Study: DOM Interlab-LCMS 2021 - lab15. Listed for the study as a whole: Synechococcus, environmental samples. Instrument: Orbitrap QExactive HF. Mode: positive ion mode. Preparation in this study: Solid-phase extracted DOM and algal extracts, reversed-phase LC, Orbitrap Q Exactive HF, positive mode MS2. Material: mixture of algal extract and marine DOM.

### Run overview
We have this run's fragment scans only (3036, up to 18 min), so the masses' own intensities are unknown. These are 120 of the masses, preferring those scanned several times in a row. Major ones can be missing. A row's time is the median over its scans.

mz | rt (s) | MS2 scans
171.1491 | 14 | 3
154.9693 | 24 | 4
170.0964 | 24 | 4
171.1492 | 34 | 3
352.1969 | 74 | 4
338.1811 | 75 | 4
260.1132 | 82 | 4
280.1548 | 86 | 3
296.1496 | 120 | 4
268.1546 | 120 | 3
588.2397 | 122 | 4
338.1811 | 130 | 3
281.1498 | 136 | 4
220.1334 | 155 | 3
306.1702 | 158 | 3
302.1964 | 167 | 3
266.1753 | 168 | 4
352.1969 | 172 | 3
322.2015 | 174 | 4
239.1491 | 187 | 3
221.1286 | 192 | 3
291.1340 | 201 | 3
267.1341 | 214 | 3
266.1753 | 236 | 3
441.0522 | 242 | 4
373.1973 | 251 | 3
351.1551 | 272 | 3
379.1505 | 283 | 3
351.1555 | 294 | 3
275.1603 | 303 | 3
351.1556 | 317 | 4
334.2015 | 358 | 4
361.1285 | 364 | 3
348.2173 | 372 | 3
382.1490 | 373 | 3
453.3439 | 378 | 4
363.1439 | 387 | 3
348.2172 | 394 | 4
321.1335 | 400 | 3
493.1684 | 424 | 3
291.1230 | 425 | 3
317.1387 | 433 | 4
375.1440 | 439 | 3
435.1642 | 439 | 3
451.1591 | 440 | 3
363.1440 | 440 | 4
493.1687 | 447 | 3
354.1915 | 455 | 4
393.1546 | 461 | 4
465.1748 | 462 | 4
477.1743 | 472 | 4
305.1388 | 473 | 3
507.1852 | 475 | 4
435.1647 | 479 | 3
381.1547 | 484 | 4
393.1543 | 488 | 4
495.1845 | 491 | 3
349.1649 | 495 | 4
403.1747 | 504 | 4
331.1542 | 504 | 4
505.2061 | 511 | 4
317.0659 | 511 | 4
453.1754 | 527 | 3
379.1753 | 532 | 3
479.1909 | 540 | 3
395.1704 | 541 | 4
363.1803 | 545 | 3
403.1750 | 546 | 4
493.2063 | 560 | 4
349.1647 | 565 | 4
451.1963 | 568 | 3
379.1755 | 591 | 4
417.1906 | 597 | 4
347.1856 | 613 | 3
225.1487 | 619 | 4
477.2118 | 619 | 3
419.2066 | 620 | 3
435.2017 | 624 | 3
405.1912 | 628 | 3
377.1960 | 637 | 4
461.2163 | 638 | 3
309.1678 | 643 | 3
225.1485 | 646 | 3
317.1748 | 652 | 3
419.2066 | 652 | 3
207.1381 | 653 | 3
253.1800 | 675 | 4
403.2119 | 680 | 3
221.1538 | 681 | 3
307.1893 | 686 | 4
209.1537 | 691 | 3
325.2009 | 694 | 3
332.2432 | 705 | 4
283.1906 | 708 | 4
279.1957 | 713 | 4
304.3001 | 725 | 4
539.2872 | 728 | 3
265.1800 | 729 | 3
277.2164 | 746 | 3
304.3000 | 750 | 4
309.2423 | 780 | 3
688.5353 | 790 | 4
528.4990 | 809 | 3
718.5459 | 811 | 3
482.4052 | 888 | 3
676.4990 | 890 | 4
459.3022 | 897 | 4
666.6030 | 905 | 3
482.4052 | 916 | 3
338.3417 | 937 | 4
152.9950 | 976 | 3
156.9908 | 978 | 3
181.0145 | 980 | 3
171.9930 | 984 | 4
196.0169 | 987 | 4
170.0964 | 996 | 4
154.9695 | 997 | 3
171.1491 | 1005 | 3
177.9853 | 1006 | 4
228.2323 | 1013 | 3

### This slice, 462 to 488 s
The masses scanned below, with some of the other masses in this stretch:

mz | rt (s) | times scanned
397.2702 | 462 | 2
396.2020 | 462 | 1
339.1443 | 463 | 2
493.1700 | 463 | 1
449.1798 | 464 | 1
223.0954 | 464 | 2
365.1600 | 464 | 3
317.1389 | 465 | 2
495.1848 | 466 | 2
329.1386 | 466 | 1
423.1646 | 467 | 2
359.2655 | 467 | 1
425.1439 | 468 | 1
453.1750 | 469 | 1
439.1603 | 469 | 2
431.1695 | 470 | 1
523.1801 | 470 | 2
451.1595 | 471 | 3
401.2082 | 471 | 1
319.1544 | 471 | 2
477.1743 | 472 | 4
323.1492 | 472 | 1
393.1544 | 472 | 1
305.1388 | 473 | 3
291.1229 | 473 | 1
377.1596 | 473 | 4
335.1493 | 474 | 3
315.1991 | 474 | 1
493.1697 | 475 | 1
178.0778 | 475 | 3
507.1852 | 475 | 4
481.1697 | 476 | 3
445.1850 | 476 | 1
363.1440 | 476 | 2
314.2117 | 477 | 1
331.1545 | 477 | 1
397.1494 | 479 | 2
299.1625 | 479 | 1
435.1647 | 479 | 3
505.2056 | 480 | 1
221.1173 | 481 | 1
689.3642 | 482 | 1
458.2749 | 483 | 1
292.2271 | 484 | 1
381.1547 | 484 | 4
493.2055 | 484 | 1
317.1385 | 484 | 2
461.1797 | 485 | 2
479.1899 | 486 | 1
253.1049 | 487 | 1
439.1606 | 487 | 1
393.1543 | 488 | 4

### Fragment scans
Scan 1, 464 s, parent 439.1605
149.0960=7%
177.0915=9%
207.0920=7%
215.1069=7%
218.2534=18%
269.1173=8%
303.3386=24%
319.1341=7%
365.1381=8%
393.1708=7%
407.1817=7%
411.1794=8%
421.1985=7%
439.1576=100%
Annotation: Not annotated.

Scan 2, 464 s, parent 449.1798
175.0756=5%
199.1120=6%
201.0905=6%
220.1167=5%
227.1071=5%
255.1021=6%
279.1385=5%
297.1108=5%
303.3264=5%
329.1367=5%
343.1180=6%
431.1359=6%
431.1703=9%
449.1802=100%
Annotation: Tentative composition C23H29O9+. This scan alone may not settle the call.
Fragment ions:
  449.1802 = C23H29O9+ (precursor)
  431.1703 = C23H27O8+
  343.1180 = C19H19O6+
  279.1385 = C19H19O2+
  255.1021 = C16H15O3+
  227.1071 = C15H15O2+
  201.0905 = C13H13O2+
  199.1120 = C14H15O+
  175.0756 = C11H11O2+

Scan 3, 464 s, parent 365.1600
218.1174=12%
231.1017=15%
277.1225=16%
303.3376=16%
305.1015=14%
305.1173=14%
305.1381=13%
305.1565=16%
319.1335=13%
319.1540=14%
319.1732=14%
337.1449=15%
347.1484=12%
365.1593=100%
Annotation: Ion formula C19H25O7+; adduct and structure open.
Fragment ions:
  365.1593 = C19H25O7+ (precursor)
  319.1540 = C18H23O5+
  305.1381 = C17H21O5+
  231.1017 = C14H15O3+

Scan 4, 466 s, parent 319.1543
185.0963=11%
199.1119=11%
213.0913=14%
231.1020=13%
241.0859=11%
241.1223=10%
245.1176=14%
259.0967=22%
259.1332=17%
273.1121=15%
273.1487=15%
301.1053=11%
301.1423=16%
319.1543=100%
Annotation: Ion formula C18H23O5+; adduct and structure open.
Fragment ions:
  319.1543 = C18H23O5+ (precursor)
  273.1487 = C17H21O3+
  273.1121 = C16H17O4+
  259.1332 = C16H19O3+
  259.0967 = C15H15O4+
  245.1176 = C15H17O3+
  241.1223 = C16H17O2+
  241.0859 = C15H13O3+
  231.1020 = C14H15O3+
  213.0913 = C14H13O2+
  199.1119 = C14H15O+
  185.0963 = C13H13O+

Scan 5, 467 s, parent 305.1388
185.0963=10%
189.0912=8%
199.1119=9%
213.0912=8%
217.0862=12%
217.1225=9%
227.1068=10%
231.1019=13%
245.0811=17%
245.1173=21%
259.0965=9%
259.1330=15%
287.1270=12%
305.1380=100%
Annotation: Ion formula C17H21O5+; adduct and structure open.
Fragment ions:
  305.1380 = C17H21O5+ (precursor)
  259.1330 = C16H19O3+
  259.0965 = C15H15O4+
  245.1173 = C15H17O3+
  245.0811 = C14H13O4+
  231.1019 = C14H15O3+
  227.1068 = C15H15O2+
  217.1225 = C14H17O2+
  217.0862 = C13H13O3+
  213.0912 = C14H13O2+
  199.1119 = C14H15O+
  189.0912 = C12H13O2+
  185.0963 = C13H13O+

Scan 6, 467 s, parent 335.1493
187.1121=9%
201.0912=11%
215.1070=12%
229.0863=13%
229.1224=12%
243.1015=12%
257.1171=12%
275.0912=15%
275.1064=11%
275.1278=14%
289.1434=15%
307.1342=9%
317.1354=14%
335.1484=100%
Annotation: Ion formula C18H23O6+; adduct and structure open.
Fragment ions:
  335.1484 = C18H23O6+ (precursor)
  289.1434 = C17H21O4+
  275.1278 = C16H19O4+
  275.0912 = C15H15O5+
  257.1171 = C16H17O3+
  243.1015 = C15H15O3+
  229.1224 = C15H17O2+
  229.0863 = C14H13O3+
  215.1070 = C14H15O2+
  201.0912 = C13H13O2+
  187.1121 = C13H15O+

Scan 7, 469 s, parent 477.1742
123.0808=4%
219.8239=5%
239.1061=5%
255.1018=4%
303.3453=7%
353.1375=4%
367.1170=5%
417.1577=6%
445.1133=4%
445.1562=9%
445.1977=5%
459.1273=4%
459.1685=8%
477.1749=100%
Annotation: Tentative composition C22H30NaO10+. This scan alone may not settle the call.
Fragment ions:
  477.1749 = C22H30NaO10+ (precursor)
  353.1375 = C19H22NaO5+
  255.1018 = C16H15O3+
  123.0808 = C8H11O+

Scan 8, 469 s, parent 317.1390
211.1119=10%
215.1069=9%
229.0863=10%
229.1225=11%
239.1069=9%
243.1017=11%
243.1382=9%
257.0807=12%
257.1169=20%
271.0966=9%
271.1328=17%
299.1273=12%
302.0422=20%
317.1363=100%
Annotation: Mass differences fit C2H6O to 271.0966, C2H2O3 to 243.1382.

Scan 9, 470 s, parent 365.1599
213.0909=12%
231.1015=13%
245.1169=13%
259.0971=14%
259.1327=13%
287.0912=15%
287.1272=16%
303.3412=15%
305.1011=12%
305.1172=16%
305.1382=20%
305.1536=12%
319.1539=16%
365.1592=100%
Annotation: C19H25O7+; most likely C19H24O7 as [M+H]+. No structure assigned.
Fragment ions:
  365.1592 = C19H25O7+ (precursor)
  319.1539 = C18H23O5+
  305.1382 = C17H21O5+
  287.0912 = C16H15O5+
  259.1327 = C16H19O3+
  259.0971 = C15H15O4+
  245.1169 = C15H17O3+
  231.1015 = C14H15O3+
  213.0909 = C14H13O2+

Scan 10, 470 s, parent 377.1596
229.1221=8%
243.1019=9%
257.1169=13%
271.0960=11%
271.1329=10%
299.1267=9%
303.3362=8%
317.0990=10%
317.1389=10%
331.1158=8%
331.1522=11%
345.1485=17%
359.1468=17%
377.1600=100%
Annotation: Ion formula C20H25O7+; adduct and structure open.
Fragment ions:
  377.1600 = C20H25O7+ (precursor)
  317.1389 = C18H21O5+
  271.1329 = C17H19O3+
  257.1169 = C16H17O3+
  243.1019 = C15H15O3+
  229.1221 = C15H17O2+

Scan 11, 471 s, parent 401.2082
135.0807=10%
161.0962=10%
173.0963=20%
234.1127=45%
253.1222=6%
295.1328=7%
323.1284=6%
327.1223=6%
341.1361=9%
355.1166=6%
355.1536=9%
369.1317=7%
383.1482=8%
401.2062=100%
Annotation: Fragments with one fitting formula: 135.0807 C9H11O+. Candidate ion formulas, none certain: C22H29N2O5+, score 0.10.

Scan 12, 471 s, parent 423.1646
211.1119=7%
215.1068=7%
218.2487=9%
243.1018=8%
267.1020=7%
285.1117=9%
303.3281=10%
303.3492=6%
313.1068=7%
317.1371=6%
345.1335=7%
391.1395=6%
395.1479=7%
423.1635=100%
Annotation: Tentative composition C21H27O9+.

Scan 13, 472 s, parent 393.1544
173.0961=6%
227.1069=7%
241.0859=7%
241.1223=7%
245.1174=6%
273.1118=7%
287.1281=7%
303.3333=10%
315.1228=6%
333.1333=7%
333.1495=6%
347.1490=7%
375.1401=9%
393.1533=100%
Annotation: Tentative composition C20H25O8+.
Fragment ions:
  393.1533 = C20H25O8+ (precursor)
  347.1490 = C19H23O6+
  333.1333 = C18H21O6+
  315.1228 = C18H19O5+
  287.1281 = C17H19O4+
  273.1118 = C16H17O4+
  245.1174 = C15H17O3+
  241.1223 = C16H17O2+
  241.0859 = C15H13O3+
  227.1069 = C15H15O2+
  173.0961 = C12H13O+

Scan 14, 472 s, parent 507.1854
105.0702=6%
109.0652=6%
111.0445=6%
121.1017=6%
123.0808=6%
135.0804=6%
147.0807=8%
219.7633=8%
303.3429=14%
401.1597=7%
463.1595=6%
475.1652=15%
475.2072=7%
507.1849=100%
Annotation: Tentative composition C23H32NaO11+. This scan alone may not settle the call.
Fragment ions:
  507.1849 = C23H32NaO11+ (precursor)
  401.1597 = C22H25O7+
  147.0807 = C10H11O+
  135.0804 = C9H11O+
  123.0808 = C8H11O+
  121.1017 = C9H13+
  111.0445 = C6H7O2+
  109.0652 = C7H9O+
  105.0702 = C8H9+

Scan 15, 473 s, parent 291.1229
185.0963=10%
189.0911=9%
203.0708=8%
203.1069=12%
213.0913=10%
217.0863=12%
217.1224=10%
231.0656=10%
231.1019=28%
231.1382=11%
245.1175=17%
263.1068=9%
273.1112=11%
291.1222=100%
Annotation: Ion formula C16H19O5+; adduct and structure open.
Fragment ions:
  291.1222 = C16H19O5+ (precursor)
  245.1175 = C15H17O3+
  231.1019 = C14H15O3+
  231.0656 = C13H11O4+
  217.1224 = C14H17O2+
  217.0863 = C13H13O3+
  213.0913 = C14H13O2+
  203.1069 = C13H15O2+
  203.0708 = C12H11O3+
  189.0911 = C12H13O2+
  185.0963 = C13H13O+

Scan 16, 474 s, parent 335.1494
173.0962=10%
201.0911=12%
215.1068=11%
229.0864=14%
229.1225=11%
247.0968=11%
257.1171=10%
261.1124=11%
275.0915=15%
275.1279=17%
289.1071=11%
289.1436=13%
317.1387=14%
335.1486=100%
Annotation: Ion formula C18H23O6+; adduct and structure open.
Fragment ions:
  335.1486 = C18H23O6+ (precursor)
  317.1387 = C18H21O5+
  289.1436 = C17H21O4+
  289.1071 = C16H17O5+
  275.1279 = C16H19O4+
  275.0915 = C15H15O5+
  261.1124 = C15H17O4+
  257.1171 = C16H17O3+
  247.0968 = C14H15O4+
  229.1225 = C15H17O2+
  229.0864 = C14H13O3+
  215.1068 = C14H15O2+
  201.0911 = C13H13O2+
  173.0962 = C12H13O+

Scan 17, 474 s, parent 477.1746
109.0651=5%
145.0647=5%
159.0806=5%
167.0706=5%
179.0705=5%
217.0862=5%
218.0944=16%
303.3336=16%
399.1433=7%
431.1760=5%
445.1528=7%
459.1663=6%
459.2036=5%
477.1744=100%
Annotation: Tentative composition C24H29O10+. This scan alone may not settle the call.
Fragment ions:
  477.1744 = C24H29O10+ (precursor)
  459.1663 = C24H27O9+
  218.0944 = C13H14O3+•
  217.0862 = C13H13O3+
  179.0705 = C10H11O3+
  167.0706 = C9H11O3+
  159.0806 = C11H11O+
  145.0647 = C10H9O+
  109.0651 = C7H9O+

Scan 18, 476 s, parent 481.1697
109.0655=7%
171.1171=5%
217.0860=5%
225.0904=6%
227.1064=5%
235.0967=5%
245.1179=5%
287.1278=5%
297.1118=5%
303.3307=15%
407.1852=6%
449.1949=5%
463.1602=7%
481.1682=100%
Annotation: Mass differences fit H2O to 463.1602. Fragments with one fitting formula: 171.1171 C13H15+, 109.0655 C7H9O+.

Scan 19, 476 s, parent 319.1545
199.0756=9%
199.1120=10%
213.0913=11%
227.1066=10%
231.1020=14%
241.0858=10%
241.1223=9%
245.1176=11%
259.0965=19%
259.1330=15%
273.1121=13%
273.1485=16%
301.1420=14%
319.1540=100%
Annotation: Ion formula C18H23O5+; adduct and structure open.
Fragment ions:
  319.1540 = C18H23O5+ (precursor)
  273.1485 = C17H21O3+
  273.1121 = C16H17O4+
  259.1330 = C16H19O3+
  259.0965 = C15H15O4+
  245.1176 = C15H17O3+
  241.1223 = C16H17O2+
  241.0858 = C15H13O3+
  231.1020 = C14H15O3+
  227.1066 = C15H15O2+
  213.0913 = C14H13O2+
  199.1120 = C14H15O+
  199.0756 = C13H11O2+

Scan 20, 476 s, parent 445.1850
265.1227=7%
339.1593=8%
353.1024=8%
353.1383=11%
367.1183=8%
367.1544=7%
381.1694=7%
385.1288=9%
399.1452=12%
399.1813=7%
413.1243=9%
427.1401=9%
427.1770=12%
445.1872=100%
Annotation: Tentative composition C24H29O8+.
Fragment ions:
  445.1872 = C24H29O8+ (precursor)
  427.1770 = C24H27O7+
  399.1813 = C23H27O6+
  399.1452 = C22H23O7+
  385.1288 = C21H21O7+
  381.1694 = C23H25O5+
  367.1544 = C22H23O5+
  367.1183 = C21H19O6+
  353.1383 = C21H21O5+
  339.1593 = C21H23O4+
  265.1227 = C18H17O2+

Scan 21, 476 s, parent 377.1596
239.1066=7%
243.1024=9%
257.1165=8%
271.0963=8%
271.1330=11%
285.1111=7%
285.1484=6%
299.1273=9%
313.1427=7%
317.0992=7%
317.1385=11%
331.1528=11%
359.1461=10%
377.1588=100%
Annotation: C20H25O7+; most likely C20H24O7 as [M+H]+. No structure assigned.
Fragment ions:
  377.1588 = C20H25O7+ (precursor)
  317.1385 = C18H21O5+
  285.1484 = C18H21O3+
  271.1330 = C17H19O3+
  271.0963 = C16H15O4+
  243.1024 = C15H15O3+
  239.1066 = C16H15O2+

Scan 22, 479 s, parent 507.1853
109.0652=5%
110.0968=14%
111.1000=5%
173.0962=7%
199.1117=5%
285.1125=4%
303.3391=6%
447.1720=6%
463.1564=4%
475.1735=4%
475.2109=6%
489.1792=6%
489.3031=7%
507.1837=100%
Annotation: Fragments with one fitting formula: 110.0968 C7H12N+, 109.0652 C7H9O+.

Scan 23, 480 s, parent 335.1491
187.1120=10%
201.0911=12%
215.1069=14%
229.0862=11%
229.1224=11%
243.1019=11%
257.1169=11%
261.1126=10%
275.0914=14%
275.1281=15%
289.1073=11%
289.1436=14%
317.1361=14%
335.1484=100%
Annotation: Ion formula C18H23O6+; adduct and structure open.
Fragment ions:
  335.1484 = C18H23O6+ (precursor)
  289.1436 = C17H21O4+
  289.1073 = C16H17O5+
  275.1281 = C16H19O4+
  275.0914 = C15H15O5+
  261.1126 = C15H17O4+
  257.1169 = C16H17O3+
  243.1019 = C15H15O3+
  229.1224 = C15H17O2+
  229.0862 = C14H13O3+
  215.1069 = C14H15O2+
  201.0911 = C13H13O2+
  187.1120 = C13H15O+

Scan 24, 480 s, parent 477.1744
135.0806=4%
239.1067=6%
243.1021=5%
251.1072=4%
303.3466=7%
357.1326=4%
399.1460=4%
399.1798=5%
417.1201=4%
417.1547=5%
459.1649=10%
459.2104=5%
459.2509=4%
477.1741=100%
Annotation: Tentative composition C24H29O10+. This scan alone may not settle the call.
Fragment ions:
  477.1741 = C24H29O10+ (precursor)
  459.1649 = C24H27O9+
  417.1547 = C22H25O8+
  417.1201 = C21H21O9+
  399.1798 = C23H27O6+
  399.1460 = C22H23O7+
  251.1072 = C17H15O2+
  243.1021 = C15H15O3+
  239.1067 = C16H15O2+
  135.0806 = C9H11O+

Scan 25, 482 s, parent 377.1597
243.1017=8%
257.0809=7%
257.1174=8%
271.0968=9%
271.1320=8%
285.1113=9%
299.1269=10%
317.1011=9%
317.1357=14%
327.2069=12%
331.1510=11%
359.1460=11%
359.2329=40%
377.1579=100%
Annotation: No annotation.

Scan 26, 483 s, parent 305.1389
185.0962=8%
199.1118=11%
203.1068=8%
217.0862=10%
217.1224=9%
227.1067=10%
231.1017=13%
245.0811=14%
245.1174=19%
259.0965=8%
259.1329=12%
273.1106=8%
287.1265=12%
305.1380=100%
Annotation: Ion formula C17H21O5+; adduct and structure open.
Fragment ions:
  305.1380 = C17H21O5+ (precursor)
  259.1329 = C16H19O3+
  259.0965 = C15H15O4+
  245.1174 = C15H17O3+
  245.0811 = C14H13O4+
  231.1017 = C14H15O3+
  227.1067 = C15H15O2+
  217.1224 = C14H17O2+
  217.0862 = C13H13O3+
  203.1068 = C13H15O2+
  199.1118 = C14H15O+
  185.0962 = C13H13O+

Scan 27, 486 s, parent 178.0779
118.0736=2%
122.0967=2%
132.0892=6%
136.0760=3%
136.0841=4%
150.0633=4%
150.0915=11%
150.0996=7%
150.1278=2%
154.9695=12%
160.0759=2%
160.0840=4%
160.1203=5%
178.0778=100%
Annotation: Unassigned.

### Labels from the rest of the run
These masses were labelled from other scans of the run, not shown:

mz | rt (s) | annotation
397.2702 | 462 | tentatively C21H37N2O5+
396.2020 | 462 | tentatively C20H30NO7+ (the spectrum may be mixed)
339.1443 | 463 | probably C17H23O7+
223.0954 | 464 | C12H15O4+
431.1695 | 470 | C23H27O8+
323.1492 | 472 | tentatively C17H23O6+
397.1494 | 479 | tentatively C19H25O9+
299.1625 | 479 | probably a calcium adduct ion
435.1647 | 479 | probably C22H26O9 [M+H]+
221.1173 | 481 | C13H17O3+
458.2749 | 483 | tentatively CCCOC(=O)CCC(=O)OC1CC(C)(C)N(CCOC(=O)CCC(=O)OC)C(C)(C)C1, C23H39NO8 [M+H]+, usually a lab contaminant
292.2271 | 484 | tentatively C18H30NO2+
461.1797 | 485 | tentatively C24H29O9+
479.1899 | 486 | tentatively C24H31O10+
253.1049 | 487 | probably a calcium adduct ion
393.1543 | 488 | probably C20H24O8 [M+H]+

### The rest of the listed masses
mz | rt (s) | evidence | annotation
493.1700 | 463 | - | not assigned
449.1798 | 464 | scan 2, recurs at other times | tentatively C23H29O9+ (perhaps background, or a peak's tail)
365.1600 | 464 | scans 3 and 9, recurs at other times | probably C19H24O7 [M+H]+ (perhaps background, or a peak's tail)
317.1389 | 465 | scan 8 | not assigned
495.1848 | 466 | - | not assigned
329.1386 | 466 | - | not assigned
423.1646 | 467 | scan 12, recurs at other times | tentatively C21H27O9+ (perhaps background, or a peak's tail)
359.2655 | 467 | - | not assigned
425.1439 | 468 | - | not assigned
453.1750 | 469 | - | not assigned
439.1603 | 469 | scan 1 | not assigned
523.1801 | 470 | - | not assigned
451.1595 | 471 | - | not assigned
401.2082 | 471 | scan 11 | not assigned
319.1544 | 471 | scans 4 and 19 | C18H23O5+
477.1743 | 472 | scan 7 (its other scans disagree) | tentatively C22H30NaO10+
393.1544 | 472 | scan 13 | tentatively C20H25O8+
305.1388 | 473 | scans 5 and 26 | C17H21O5+
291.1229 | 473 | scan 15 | C16H19O5+
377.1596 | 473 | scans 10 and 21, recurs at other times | probably C20H24O7 [M+H]+ (perhaps background, or a peak's tail)
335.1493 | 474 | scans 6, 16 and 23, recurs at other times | C18H23O6+ (perhaps background, or a peak's tail)
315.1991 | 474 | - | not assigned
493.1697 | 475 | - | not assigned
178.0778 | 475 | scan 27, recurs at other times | not assigned (perhaps background, or a peak's tail)
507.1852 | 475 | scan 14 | tentatively C23H32NaO11+
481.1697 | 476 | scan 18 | not assigned
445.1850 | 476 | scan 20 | tentatively C24H29O8+
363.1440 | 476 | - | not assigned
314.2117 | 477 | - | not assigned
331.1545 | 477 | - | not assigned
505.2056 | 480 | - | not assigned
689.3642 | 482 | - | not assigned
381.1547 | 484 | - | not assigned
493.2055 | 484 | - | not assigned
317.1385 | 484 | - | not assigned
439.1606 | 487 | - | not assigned